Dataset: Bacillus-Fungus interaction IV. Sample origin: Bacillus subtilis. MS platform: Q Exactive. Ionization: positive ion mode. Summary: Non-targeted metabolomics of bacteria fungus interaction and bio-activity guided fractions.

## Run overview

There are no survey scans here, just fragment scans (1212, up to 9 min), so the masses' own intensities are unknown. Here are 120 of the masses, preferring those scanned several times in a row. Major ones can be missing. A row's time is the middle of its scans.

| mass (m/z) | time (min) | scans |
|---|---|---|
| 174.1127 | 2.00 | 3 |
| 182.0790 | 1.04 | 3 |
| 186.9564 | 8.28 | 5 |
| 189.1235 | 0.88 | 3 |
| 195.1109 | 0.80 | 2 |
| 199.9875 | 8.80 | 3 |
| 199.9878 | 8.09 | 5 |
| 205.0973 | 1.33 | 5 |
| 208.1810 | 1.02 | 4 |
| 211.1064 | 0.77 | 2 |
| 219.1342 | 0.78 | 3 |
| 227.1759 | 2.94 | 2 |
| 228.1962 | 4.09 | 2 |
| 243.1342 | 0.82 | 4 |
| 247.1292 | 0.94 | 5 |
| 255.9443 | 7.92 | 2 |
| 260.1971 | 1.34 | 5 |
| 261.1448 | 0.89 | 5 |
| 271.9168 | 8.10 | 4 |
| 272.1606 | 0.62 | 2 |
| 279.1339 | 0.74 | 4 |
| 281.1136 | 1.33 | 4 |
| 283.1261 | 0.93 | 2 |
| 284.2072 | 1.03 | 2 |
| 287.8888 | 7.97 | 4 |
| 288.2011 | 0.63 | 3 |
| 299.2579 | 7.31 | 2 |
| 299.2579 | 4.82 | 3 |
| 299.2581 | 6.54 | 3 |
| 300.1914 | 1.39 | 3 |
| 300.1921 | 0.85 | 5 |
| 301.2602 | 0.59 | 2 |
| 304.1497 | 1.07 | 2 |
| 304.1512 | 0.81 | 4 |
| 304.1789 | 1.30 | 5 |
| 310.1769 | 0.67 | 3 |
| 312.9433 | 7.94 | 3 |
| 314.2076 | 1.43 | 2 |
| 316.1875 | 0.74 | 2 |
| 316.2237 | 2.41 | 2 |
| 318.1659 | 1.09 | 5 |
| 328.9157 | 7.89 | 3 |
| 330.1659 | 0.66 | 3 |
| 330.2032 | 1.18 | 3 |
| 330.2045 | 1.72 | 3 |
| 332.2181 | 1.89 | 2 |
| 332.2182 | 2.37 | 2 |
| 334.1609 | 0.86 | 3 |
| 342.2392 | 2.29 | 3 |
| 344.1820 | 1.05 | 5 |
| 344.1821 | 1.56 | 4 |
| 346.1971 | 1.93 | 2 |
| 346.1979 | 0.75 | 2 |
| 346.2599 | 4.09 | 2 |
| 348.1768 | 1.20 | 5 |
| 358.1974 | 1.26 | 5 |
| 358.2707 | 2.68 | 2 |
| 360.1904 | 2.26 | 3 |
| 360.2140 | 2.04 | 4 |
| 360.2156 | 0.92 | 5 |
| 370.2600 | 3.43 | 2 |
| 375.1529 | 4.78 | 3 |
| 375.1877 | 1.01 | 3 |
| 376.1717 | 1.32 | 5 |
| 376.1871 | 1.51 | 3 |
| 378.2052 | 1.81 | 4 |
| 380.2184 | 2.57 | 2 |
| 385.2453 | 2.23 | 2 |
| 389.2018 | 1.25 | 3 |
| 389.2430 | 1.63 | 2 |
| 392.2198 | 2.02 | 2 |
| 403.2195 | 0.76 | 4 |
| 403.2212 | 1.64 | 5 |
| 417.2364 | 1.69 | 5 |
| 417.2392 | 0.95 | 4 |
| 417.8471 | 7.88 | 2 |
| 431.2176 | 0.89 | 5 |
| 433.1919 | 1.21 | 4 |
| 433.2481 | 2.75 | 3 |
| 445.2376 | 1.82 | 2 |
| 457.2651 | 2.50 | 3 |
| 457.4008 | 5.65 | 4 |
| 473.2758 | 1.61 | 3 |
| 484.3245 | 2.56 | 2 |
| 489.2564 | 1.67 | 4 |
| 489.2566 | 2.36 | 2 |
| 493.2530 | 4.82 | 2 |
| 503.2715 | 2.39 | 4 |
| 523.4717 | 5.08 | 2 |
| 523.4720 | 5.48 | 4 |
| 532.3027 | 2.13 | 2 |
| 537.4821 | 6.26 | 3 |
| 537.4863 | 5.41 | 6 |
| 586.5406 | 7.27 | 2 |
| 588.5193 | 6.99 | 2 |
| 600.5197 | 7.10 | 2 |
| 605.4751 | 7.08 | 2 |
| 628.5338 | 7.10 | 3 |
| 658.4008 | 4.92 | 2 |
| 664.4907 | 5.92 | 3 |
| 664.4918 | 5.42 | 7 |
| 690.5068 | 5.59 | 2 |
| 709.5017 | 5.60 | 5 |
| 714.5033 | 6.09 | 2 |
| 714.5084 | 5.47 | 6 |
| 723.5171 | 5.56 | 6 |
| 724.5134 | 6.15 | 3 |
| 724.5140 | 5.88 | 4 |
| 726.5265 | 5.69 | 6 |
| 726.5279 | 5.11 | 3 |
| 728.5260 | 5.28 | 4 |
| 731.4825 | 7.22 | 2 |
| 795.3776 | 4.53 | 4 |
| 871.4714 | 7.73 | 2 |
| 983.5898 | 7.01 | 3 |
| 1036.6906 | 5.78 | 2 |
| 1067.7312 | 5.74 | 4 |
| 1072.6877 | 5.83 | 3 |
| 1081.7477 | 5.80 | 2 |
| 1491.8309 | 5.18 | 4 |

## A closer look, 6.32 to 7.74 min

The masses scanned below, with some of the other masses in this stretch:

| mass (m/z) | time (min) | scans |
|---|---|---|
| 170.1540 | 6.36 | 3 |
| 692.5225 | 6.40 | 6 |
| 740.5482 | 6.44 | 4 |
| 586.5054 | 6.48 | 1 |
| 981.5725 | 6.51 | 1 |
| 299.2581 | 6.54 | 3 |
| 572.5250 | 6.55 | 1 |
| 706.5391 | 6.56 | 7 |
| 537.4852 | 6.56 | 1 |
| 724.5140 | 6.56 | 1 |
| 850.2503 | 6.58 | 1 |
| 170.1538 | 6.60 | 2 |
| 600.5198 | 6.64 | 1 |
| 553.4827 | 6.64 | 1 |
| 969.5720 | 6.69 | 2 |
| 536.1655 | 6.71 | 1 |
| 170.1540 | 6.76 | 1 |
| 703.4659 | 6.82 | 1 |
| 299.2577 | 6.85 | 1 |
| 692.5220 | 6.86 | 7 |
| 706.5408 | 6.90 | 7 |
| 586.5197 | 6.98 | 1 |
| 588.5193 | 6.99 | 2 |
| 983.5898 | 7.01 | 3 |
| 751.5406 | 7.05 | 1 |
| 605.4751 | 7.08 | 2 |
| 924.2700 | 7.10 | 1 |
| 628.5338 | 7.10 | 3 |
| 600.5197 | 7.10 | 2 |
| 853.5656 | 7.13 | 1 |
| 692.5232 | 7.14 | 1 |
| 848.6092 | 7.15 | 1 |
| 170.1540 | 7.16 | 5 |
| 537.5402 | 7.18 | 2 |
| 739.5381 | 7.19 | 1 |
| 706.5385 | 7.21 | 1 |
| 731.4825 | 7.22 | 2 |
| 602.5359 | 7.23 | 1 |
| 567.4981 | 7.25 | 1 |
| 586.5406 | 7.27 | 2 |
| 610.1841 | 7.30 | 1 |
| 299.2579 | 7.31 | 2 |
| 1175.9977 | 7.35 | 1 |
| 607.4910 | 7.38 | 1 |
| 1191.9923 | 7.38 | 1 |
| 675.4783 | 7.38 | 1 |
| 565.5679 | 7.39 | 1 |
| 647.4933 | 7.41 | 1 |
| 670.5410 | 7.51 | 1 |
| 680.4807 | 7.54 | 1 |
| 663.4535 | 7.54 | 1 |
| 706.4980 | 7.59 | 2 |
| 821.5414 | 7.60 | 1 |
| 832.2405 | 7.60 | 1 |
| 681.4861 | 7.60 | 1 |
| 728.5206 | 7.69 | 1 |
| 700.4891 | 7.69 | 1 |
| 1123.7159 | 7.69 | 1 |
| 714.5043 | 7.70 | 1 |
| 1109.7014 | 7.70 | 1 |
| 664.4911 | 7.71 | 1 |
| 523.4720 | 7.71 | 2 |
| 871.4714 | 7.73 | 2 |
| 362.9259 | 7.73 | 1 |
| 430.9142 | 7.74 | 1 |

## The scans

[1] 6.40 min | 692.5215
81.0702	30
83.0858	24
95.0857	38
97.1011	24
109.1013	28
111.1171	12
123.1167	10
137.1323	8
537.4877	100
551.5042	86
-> Lipid: PE 32:0 (C37H74NO8P, [M+H]+).
Fragment ions:
- 81.0702 = C6H9+
- 83.0858 = C6H11+
- 95.0857 = C7H11+
- 97.1011 = C7H13+
- 109.1013 = C8H13+
- 111.1171 = C8H15+
- 123.1167 = C9H15+
- 137.1323 = C10H17+
- 537.4877 = C34H65O4+ (loss of C3H10NO4P)
- 551.5042 = C35H67O4+ (loss of C2H8NO4P)

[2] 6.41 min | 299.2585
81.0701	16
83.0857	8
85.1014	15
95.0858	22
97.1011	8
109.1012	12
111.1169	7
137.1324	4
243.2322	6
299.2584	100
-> The ion is C18H35O3+.
Fragment ions:
- 81.0701 = C6H9+
- 83.0857 = C6H11+
- 85.1014 = C6H13+
- 95.0858 = C7H11+
- 97.1011 = C7H13+
- 109.1012 = C8H13+ (loss of C10H22O3)
- 111.1169 = C8H15+ (loss of C10H20O3)
- 137.1324 = C10H17+ (loss of C8H18O3)
- 243.2322 = C15H31O2+ (loss of C3H4O)
- 299.2584 = C18H35O3+ precursor

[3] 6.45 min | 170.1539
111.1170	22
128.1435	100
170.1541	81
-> Likely formula C10H19NO ([M+H]+, ion C10H20NO+).
Fragment ions:
- 111.1170 = C8H15+ (loss of C2H5NO)
- 128.1435 = C8H18N+ (loss of C2H2O)
- 170.1541 = C10H20NO+ precursor

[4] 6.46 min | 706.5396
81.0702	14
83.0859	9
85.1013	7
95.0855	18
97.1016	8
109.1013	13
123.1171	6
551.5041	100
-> The ion is C38H77NO8P+. Class: Glycerophospholipids.
Fragment ions:
- 81.0702 = C6H9+
- 83.0859 = C6H11+
- 85.1013 = C6H13+
- 95.0855 = C7H11+
- 97.1016 = C7H13+
- 109.1013 = C8H13+
- 123.1171 = C9H15+
- 551.5041 = C35H67O4+ (loss of C3H10NO4P)

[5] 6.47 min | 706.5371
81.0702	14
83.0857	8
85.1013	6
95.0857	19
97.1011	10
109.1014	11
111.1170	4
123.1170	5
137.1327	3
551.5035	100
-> The ion is C38H77NO8P+.
Fragment ions:
- 81.0702 = C6H9+
- 83.0857 = C6H11+
- 85.1013 = C6H13+
- 95.0857 = C7H11+
- 97.1011 = C7H13+
- 109.1014 = C8H13+
- 111.1170 = C8H15+
- 123.1170 = C9H15+
- 551.5035 = C35H67O4+ (loss of C3H10NO4P)

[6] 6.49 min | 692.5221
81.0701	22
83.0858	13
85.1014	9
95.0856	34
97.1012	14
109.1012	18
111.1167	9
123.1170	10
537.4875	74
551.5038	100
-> Lipid: PE 32:0 (C37H74NO8P, [M+H]+).
Fragment ions:
- 81.0701 = C6H9+
- 83.0858 = C6H11+
- 85.1014 = C6H13+
- 95.0856 = C7H11+
- 97.1012 = C7H13+
- 109.1012 = C8H13+
- 111.1167 = C8H15+
- 123.1170 = C9H15+
- 537.4875 = C34H65O4+ (loss of C3H10NO4P)
- 551.5038 = C35H67O4+ (loss of C2H8NO4P)

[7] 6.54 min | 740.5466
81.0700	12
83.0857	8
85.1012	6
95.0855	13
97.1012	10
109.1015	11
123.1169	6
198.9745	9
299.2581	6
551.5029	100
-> PG 32:0, C38H75O10P, [M+NH4]+; phosphatidylglycerol (or its isomer BMP) by its class-specific fragments.
Fragment ions:
- 81.0700 = C6H9+
- 83.0857 = C6H11+
- 85.1012 = C6H13+
- 95.0855 = C7H11+
- 97.1012 = C7H13+
- 109.1015 = C8H13+
- 123.1169 = C9H15+
- 299.2581 = C18H35O3+
- 551.5029 = C35H67O4+

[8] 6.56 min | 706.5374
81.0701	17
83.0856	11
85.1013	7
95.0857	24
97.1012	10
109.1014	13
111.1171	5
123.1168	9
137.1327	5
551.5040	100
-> The ion is C38H77NO8P+.
Fragment ions:
- 81.0701 = C6H9+
- 83.0856 = C6H11+
- 85.1013 = C6H13+
- 95.0857 = C7H11+
- 97.1012 = C7H13+
- 109.1014 = C8H13+
- 111.1171 = C8H15+
- 123.1168 = C9H15+
- 137.1327 = C10H17+
- 551.5040 = C35H67O4+ (loss of C3H10NO4P)

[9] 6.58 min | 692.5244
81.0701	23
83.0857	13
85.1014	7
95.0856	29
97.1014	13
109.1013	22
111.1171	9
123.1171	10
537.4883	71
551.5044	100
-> phosphatidylethanolamine; PE 32:0; C37H74NO8P; [M+H]+.
Fragment ions:
- 81.0701 = C6H9+
- 83.0857 = C6H11+
- 85.1014 = C6H13+
- 95.0856 = C7H11+
- 97.1014 = C7H13+
- 109.1013 = C8H13+
- 111.1171 = C8H15+
- 123.1171 = C9H15+
- 537.4883 = C34H65O4+ (loss of C3H10NO4P)
- 551.5044 = C35H67O4+ (loss of C2H8NO4P)

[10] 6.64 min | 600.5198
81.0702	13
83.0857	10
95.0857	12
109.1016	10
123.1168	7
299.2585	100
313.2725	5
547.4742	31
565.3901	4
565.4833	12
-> Tentative composition C35H70NO6+.
Fragment ions:
- 81.0702 = C6H9+
- 83.0857 = C6H11+
- 95.0857 = C7H11+
- 109.1016 = C8H13+
- 123.1168 = C9H15+
- 299.2585 = C18H35O3+
- 547.4742 = C35H63O4+ (loss of 2 H2O + NH3)
- 565.4833 = C35H65O5+ (loss of H2O + NH3)

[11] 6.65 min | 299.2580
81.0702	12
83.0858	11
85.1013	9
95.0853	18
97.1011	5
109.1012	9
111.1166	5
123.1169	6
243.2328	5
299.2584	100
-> The ion is C18H35O3+.
Fragment ions:
- 81.0702 = C6H9+
- 83.0858 = C6H11+
- 85.1013 = C6H13+
- 95.0853 = C7H11+
- 97.1011 = C7H13+
- 109.1012 = C8H13+ (loss of C10H22O3)
- 111.1166 = C8H15+ (loss of C10H20O3)
- 123.1169 = C9H15+ (loss of C9H20O3)
- 243.2328 = C15H31O2+ (loss of C3H4O)
- 299.2584 = C18H35O3+ precursor

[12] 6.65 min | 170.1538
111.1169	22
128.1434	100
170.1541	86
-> Likely formula C10H19NO ([M+H]+, ion C10H20NO+).
Fragment ions:
- 111.1169 = C8H15+ (loss of C2H5NO)
- 128.1434 = C8H18N+ (loss of C2H2O)
- 170.1541 = C10H20NO+ precursor

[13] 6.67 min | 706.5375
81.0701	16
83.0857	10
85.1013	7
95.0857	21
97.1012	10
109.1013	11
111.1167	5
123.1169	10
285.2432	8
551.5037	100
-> The ion is C38H77NO8P+.
Fragment ions:
- 81.0701 = C6H9+
- 83.0857 = C6H11+
- 85.1013 = C6H13+
- 95.0857 = C7H11+
- 97.1012 = C7H13+
- 109.1013 = C8H13+
- 111.1167 = C8H15+
- 123.1169 = C9H15+
- 285.2432 = C17H33O3+
- 551.5037 = C35H67O4+ (loss of C3H10NO4P)

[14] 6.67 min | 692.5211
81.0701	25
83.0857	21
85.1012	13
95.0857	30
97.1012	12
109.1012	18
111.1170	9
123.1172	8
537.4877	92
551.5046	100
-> [M+H]+ of PE 32:0, C37H74NO8P (rule-based lipid annotation).
Fragment ions:
- 81.0701 = C6H9+
- 83.0857 = C6H11+
- 85.1012 = C6H13+
- 95.0857 = C7H11+
- 97.1012 = C7H13+
- 109.1012 = C8H13+
- 111.1170 = C8H15+
- 123.1172 = C9H15+
- 537.4877 = C34H65O4+ (loss of C3H10NO4P)
- 551.5046 = C35H67O4+ (loss of C2H8NO4P)

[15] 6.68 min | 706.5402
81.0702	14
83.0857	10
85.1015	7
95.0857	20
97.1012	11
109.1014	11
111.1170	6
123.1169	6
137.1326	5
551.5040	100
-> The ion is C38H77NO8P+.
Fragment ions:
- 81.0702 = C6H9+
- 83.0857 = C6H11+
- 85.1015 = C6H13+
- 95.0857 = C7H11+
- 97.1012 = C7H13+
- 109.1014 = C8H13+
- 111.1170 = C8H15+
- 123.1169 = C9H15+
- 137.1326 = C10H17+
- 551.5040 = C35H67O4+ (loss of C3H10NO4P)

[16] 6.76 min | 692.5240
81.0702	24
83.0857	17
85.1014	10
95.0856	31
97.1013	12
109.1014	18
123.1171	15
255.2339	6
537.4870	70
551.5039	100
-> Lipid: PE 32:0 (C37H74NO8P, [M+H]+).
Fragment ions:
- 81.0702 = C6H9+
- 83.0857 = C6H11+
- 85.1014 = C6H13+
- 95.0856 = C7H11+
- 97.1013 = C7H13+
- 109.1014 = C8H13+
- 123.1171 = C9H15+
- 537.4870 = C34H65O4+ (loss of C3H10NO4P)
- 551.5039 = C35H67O4+ (loss of C2H8NO4P)

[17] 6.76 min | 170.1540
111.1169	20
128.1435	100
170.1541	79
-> Likely formula C10H19NO ([M+H]+, ion C10H20NO+).
Fragment ions:
- 111.1169 = C8H15+ (loss of C2H5NO)
- 128.1435 = C8H18N+ (loss of C2H2O)
- 170.1541 = C10H20NO+ precursor

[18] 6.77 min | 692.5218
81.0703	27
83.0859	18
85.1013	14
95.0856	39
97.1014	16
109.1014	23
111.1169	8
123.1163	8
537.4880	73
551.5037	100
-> phosphatidylethanolamine; PE 32:0; C37H74NO8P; [M+H]+.
Fragment ions:
- 81.0703 = C6H9+
- 83.0859 = C6H11+
- 85.1013 = C6H13+
- 95.0856 = C7H11+
- 97.1014 = C7H13+
- 109.1014 = C8H13+
- 111.1169 = C8H15+
- 123.1163 = C9H15+
- 537.4880 = C34H65O4+ (loss of C3H10NO4P)
- 551.5037 = C35H67O4+ (loss of C2H8NO4P)

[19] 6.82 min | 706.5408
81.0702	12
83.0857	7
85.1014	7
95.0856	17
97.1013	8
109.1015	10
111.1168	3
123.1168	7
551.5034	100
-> The ion is C38H77NO8P+.
Fragment ions:
- 81.0702 = C6H9+
- 83.0857 = C6H11+
- 85.1014 = C6H13+
- 95.0856 = C7H11+
- 97.1013 = C7H13+
- 109.1015 = C8H13+
- 123.1168 = C9H15+
- 551.5034 = C35H67O4+ (loss of C3H10NO4P)

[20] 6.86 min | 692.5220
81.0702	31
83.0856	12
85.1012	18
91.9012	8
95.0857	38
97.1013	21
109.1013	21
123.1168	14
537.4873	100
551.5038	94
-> Fragments are those of a phosphatidylethanolamine. Mass fits PE 32:0, C37H74NO8P, as [M+H]+.
Fragment ions:
- 81.0702 = C6H9+
- 83.0856 = C6H11+
- 85.1012 = C6H13+
- 95.0857 = C7H11+
- 97.1013 = C7H13+
- 109.1013 = C8H13+
- 123.1168 = C9H15+
- 537.4873 = C34H65O4+ (loss of C3H10NO4P)
- 551.5038 = C35H67O4+ (loss of C2H8NO4P)

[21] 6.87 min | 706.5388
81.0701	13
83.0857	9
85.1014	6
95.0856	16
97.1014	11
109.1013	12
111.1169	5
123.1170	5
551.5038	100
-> The ion is C38H77NO8P+.
Fragment ions:
- 81.0701 = C6H9+
- 83.0857 = C6H11+
- 85.1014 = C6H13+
- 95.0856 = C7H11+
- 97.1014 = C7H13+
- 109.1013 = C8H13+
- 111.1169 = C8H15+
- 123.1170 = C9H15+
- 551.5038 = C35H67O4+ (loss of C3H10NO4P)

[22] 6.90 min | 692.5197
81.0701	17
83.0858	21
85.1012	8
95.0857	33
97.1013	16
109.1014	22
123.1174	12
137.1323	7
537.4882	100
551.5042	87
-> Level 3: PE 32:0 | C37H74NO8P | [M+H]+. Only the total of carbons and double bonds is known.
Fragment ions:
- 81.0701 = C6H9+
- 83.0858 = C6H11+
- 85.1012 = C6H13+
- 95.0857 = C7H11+
- 97.1013 = C7H13+
- 109.1014 = C8H13+
- 123.1174 = C9H15+
- 137.1323 = C10H17+
- 537.4882 = C34H65O4+ (loss of C3H10NO4P)
- 551.5042 = C35H67O4+ (loss of C2H8NO4P)

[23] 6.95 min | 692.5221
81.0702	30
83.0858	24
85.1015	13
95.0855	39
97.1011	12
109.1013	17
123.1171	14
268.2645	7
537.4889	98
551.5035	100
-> Lipid: PE 32:0 (C37H74NO8P, [M+H]+).
Fragment ions:
- 81.0702 = C6H9+
- 83.0858 = C6H11+
- 85.1015 = C6H13+
- 95.0855 = C7H11+
- 97.1011 = C7H13+
- 109.1013 = C8H13+
- 123.1171 = C9H15+
- 268.2645 = C17H34NO+
- 537.4889 = C34H65O4+ (loss of C3H10NO4P)
- 551.5035 = C35H67O4+ (loss of C2H8NO4P)

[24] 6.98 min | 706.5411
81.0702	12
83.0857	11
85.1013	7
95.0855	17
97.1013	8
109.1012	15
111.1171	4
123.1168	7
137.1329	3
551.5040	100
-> The ion is C38H77NO8P+.
Fragment ions:
- 81.0702 = C6H9+
- 83.0857 = C6H11+
- 85.1013 = C6H13+
- 95.0855 = C7H11+
- 97.1013 = C7H13+
- 109.1012 = C8H13+
- 123.1168 = C9H15+
- 551.5040 = C35H67O4+ (loss of C3H10NO4P)

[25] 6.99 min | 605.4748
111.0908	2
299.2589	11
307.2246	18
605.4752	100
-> Tentative composition C35H66NaO6+.
Fragment ions:
- 299.2589 = C18H35O3+
- 307.2246 = C17H32NaO3+
- 605.4752 = C35H66NaO6+ precursor

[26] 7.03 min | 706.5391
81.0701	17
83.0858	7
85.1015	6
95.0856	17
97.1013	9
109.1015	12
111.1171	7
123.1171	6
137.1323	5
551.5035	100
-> The ion is C38H77NO8P+.
Fragment ions:
- 81.0701 = C6H9+
- 83.0858 = C6H11+
- 85.1015 = C6H13+
- 95.0856 = C7H11+
- 97.1013 = C7H13+
- 109.1015 = C8H13+
- 111.1171 = C8H15+
- 123.1171 = C9H15+
- 137.1323 = C10H17+
- 551.5035 = C35H67O4+ (loss of C3H10NO4P)

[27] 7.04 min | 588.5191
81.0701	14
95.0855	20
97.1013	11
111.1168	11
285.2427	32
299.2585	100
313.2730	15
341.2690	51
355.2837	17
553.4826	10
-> Likely formula C34H66O6 ([M+NH4]+, ion C34H70NO6+).
Fragment ions:
- 81.0701 = C6H9+
- 95.0855 = C7H11+
- 97.1013 = C7H13+
- 111.1168 = C8H15+
- 285.2427 = C17H33O3+
- 299.2585 = C18H35O3+
- 313.2730 = C19H37O3+
- 553.4826 = C34H65O5+ (loss of H2O + NH3)

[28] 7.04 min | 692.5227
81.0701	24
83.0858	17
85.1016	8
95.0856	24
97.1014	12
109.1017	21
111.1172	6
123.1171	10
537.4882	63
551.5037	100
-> Level 3: PE 32:0 | C37H74NO8P | [M+H]+.
Fragment ions:
- 81.0701 = C6H9+
- 83.0858 = C6H11+
- 85.1016 = C6H13+
- 95.0856 = C7H11+
- 97.1014 = C7H13+
- 109.1017 = C8H13+
- 111.1172 = C8H15+
- 123.1171 = C9H15+
- 537.4882 = C34H65O4+ (loss of C3H10NO4P)
- 551.5037 = C35H67O4+ (loss of C2H8NO4P)

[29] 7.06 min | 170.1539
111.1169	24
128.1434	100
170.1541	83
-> Likely formula C10H19NO ([M+H]+, ion C10H20NO+).
Fragment ions:
- 111.1169 = C8H15+ (loss of C2H5NO)
- 128.1434 = C8H18N+ (loss of C2H2O)
- 170.1541 = C10H20NO+ precursor

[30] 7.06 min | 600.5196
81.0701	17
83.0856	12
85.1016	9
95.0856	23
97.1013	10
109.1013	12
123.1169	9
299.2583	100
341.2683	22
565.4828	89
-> Likely formula C35H66O6 ([M+NH4]+, ion C35H70NO6+).
Fragment ions:
- 81.0701 = C6H9+
- 83.0856 = C6H11+
- 85.1016 = C6H13+
- 95.0856 = C7H11+
- 97.1013 = C7H13+
- 109.1013 = C8H13+
- 123.1169 = C9H15+
- 299.2583 = C18H35O3+
- 341.2683 = C20H37O4+
- 565.4828 = C35H65O5+ (loss of H2O + NH3)

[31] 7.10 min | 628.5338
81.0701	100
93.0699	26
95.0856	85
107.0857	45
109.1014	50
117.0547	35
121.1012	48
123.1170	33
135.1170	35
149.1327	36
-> Likely formula C40H66O4 ([M+NH4]+, ion C40H70NO4+). Class: Prenol lipids.
Fragment ions:
- 81.0701 = C6H9+
- 93.0699 = C7H9+
- 95.0856 = C7H11+
- 107.0857 = C8H11+
- 109.1014 = C8H13+
- 117.0547 = C5H9O3+
- 121.1012 = C9H13+
- 123.1170 = C9H15+
- 135.1170 = C10H15+
- 149.1327 = C11H17+

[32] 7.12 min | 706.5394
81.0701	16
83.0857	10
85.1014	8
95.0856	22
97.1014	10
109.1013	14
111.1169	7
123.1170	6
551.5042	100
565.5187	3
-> The ion is C38H77NO8P+. Class: Glycerophospholipids.
Fragment ions:
- 81.0701 = C6H9+
- 83.0857 = C6H11+
- 85.1014 = C6H13+
- 95.0856 = C7H11+
- 97.1014 = C7H13+
- 109.1013 = C8H13+
- 111.1169 = C8H15+
- 123.1170 = C9H15+
- 551.5042 = C35H67O4+ (loss of C3H10NO4P)

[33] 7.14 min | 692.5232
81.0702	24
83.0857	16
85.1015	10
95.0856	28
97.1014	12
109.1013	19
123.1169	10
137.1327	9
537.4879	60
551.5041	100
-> Fragments are those of a phosphatidylethanolamine. Mass fits PE 32:0, C37H74NO8P, as [M+H]+.
Fragment ions:
- 81.0702 = C6H9+
- 83.0857 = C6H11+
- 85.1015 = C6H13+
- 95.0856 = C7H11+
- 97.1014 = C7H13+
- 109.1013 = C8H13+
- 123.1169 = C9H15+
- 137.1327 = C10H17+
- 537.4879 = C34H65O4+ (loss of C3H10NO4P)
- 551.5041 = C35H67O4+ (loss of C2H8NO4P)

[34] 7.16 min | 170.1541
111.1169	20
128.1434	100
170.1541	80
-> Likely formula C10H19NO ([M+H]+, ion C10H20NO+).
Fragment ions:
- 111.1169 = C8H15+ (loss of C2H5NO)
- 128.1434 = C8H18N+ (loss of C2H2O)
- 170.1541 = C10H20NO+ precursor

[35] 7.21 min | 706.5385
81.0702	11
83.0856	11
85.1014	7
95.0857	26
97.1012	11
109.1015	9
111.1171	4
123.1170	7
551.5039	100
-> The ion is C38H77NO8P+.
Fragment ions:
- 81.0702 = C6H9+
- 83.0856 = C6H11+
- 85.1014 = C6H13+
- 95.0857 = C7H11+
- 97.1012 = C7H13+
- 109.1015 = C8H13+
- 111.1171 = C8H15+
- 123.1170 = C9H15+
- 551.5039 = C35H67O4+ (loss of C3H10NO4P)

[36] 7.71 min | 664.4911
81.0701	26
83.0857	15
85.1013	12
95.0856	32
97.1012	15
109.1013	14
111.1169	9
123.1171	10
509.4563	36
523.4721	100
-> Lipid: PE 30:0 (C35H70NO8P, [M+H]+).
Fragment ions:
- 81.0701 = C6H9+
- 83.0857 = C6H11+
- 85.1013 = C6H13+
- 95.0856 = C7H11+
- 97.1012 = C7H13+
- 109.1013 = C8H13+
- 111.1169 = C8H15+
- 123.1171 = C9H15+
- 509.4563 = C32H61O4+ (loss of C3H10NO4P)
- 523.4721 = C33H63O4+ (loss of C2H8NO4P)

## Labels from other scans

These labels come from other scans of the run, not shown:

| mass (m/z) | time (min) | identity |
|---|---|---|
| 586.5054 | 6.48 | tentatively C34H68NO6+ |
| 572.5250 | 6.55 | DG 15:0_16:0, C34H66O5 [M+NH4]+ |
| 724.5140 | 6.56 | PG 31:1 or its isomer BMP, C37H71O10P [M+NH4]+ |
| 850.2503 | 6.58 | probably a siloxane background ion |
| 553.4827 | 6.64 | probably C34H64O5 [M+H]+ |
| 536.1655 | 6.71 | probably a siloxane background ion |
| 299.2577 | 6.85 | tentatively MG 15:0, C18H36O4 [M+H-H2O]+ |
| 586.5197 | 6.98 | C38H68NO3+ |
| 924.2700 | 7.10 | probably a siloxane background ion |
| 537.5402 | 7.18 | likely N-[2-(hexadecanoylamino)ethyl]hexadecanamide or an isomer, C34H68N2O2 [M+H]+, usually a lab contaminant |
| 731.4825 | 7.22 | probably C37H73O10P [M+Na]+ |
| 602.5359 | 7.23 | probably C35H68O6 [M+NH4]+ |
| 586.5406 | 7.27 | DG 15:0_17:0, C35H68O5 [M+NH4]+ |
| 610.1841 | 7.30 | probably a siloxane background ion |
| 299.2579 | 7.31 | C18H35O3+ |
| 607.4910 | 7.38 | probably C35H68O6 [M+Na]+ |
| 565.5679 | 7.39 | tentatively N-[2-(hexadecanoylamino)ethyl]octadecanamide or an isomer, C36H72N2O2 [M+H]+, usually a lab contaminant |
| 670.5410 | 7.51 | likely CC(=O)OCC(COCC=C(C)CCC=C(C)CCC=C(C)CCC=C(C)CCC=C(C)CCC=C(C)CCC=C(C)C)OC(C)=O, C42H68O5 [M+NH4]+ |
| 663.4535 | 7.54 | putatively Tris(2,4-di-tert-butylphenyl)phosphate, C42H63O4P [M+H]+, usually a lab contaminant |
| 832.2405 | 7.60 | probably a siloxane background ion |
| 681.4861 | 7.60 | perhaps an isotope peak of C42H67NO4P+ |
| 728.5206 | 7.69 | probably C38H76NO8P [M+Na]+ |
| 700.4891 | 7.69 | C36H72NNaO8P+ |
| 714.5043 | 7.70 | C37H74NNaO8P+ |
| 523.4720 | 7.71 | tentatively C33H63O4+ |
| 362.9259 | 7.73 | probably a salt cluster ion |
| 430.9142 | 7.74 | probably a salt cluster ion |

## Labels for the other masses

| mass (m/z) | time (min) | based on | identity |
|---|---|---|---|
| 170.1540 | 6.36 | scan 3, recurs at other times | probably C10H19NO [M+H]+ (perhaps background, or a peak's tail) |
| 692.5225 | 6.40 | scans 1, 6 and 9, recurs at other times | PE 32:0, C37H74NO8P [M+H]+ (perhaps background, or a peak's tail) |
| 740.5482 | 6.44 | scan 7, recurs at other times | PG 32:0 or its isomer BMP, C38H75O10P [M+NH4]+ (perhaps background, or a peak's tail) |
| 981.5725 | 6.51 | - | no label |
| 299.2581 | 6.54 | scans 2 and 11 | C18H35O3+ |
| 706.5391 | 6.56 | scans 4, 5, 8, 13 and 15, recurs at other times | C38H77NO8P+ (perhaps background, or a peak's tail) |
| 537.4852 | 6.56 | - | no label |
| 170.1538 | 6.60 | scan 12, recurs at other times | probably C10H19NO [M+H]+ (perhaps background, or a peak's tail) |
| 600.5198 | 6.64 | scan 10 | tentatively C35H70NO6+ |
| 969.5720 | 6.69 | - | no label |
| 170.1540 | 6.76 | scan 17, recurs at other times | probably C10H19NO [M+H]+ (perhaps background, or a peak's tail) |
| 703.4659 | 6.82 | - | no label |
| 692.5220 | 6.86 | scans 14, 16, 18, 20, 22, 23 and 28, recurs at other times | PE 32:0, C37H74NO8P [M+H]+ (perhaps background, or a peak's tail) |
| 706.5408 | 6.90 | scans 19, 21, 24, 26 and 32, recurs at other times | C38H77NO8P+ (perhaps background, or a peak's tail) |
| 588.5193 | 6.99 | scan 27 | probably C34H66O6 [M+NH4]+ |
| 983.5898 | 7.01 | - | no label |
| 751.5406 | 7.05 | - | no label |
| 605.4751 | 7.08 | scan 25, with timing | probably [M+Na]+ of the molecule that gives 600.5197 (C35H66O6) |
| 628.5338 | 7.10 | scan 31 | probably C40H66O4 [M+NH4]+ |
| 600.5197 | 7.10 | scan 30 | probably C35H66O6 [M+NH4]+ |
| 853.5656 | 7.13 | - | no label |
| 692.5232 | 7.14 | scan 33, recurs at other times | PE 32:0, C37H74NO8P [M+H]+ (perhaps background, or a peak's tail) |
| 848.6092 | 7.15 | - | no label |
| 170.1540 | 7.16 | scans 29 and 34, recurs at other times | probably C10H19NO [M+H]+ (perhaps background, or a peak's tail) |
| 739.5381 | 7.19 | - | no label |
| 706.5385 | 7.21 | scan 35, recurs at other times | C38H77NO8P+ (perhaps background, or a peak's tail) |
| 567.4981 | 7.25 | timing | probably [M+H-H2O]+ of the molecule that gives 602.5359 (C35H68O6) |
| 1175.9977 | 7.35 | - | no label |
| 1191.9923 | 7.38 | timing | probably [2M+Na]+ of the molecule that gives 607.4910 (C35H68O6) |
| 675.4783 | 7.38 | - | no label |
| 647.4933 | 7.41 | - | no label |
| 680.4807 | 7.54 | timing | probably [M+NH4]+ of the molecule that gives 663.4535 (putatively Tris(2,4-di-tert-butylphenyl)phosphate), usually a lab contaminant |
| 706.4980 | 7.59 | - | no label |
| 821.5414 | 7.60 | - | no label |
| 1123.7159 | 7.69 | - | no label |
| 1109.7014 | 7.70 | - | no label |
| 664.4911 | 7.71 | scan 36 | PE 30:0, C35H70NO8P [M+H]+ |
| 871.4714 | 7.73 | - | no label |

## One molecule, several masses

- At 7.10 min, 2 masses probably come from one molecule, C35H66O6: 600.5197 [M+NH4]+ and 605.4751 [M+Na]+.
- At 7.23 min, 2 masses probably come from one molecule, C35H68O6: 602.5359 [M+NH4]+ and 567.4981 [M+H-H2O]+.
- At 7.38 min, 2 masses probably come from one molecule, C35H68O6: 607.4910 [M+Na]+ and 1191.9923 [2M+Na]+.
- At 7.54 min, 2 masses probably come from one molecule, putatively Tris(2,4-di-tert-butylphenyl)phosphate (C42H63O4P), usually a lab contaminant: 663.4535 [M+H]+ and 680.4807 [M+NH4]+.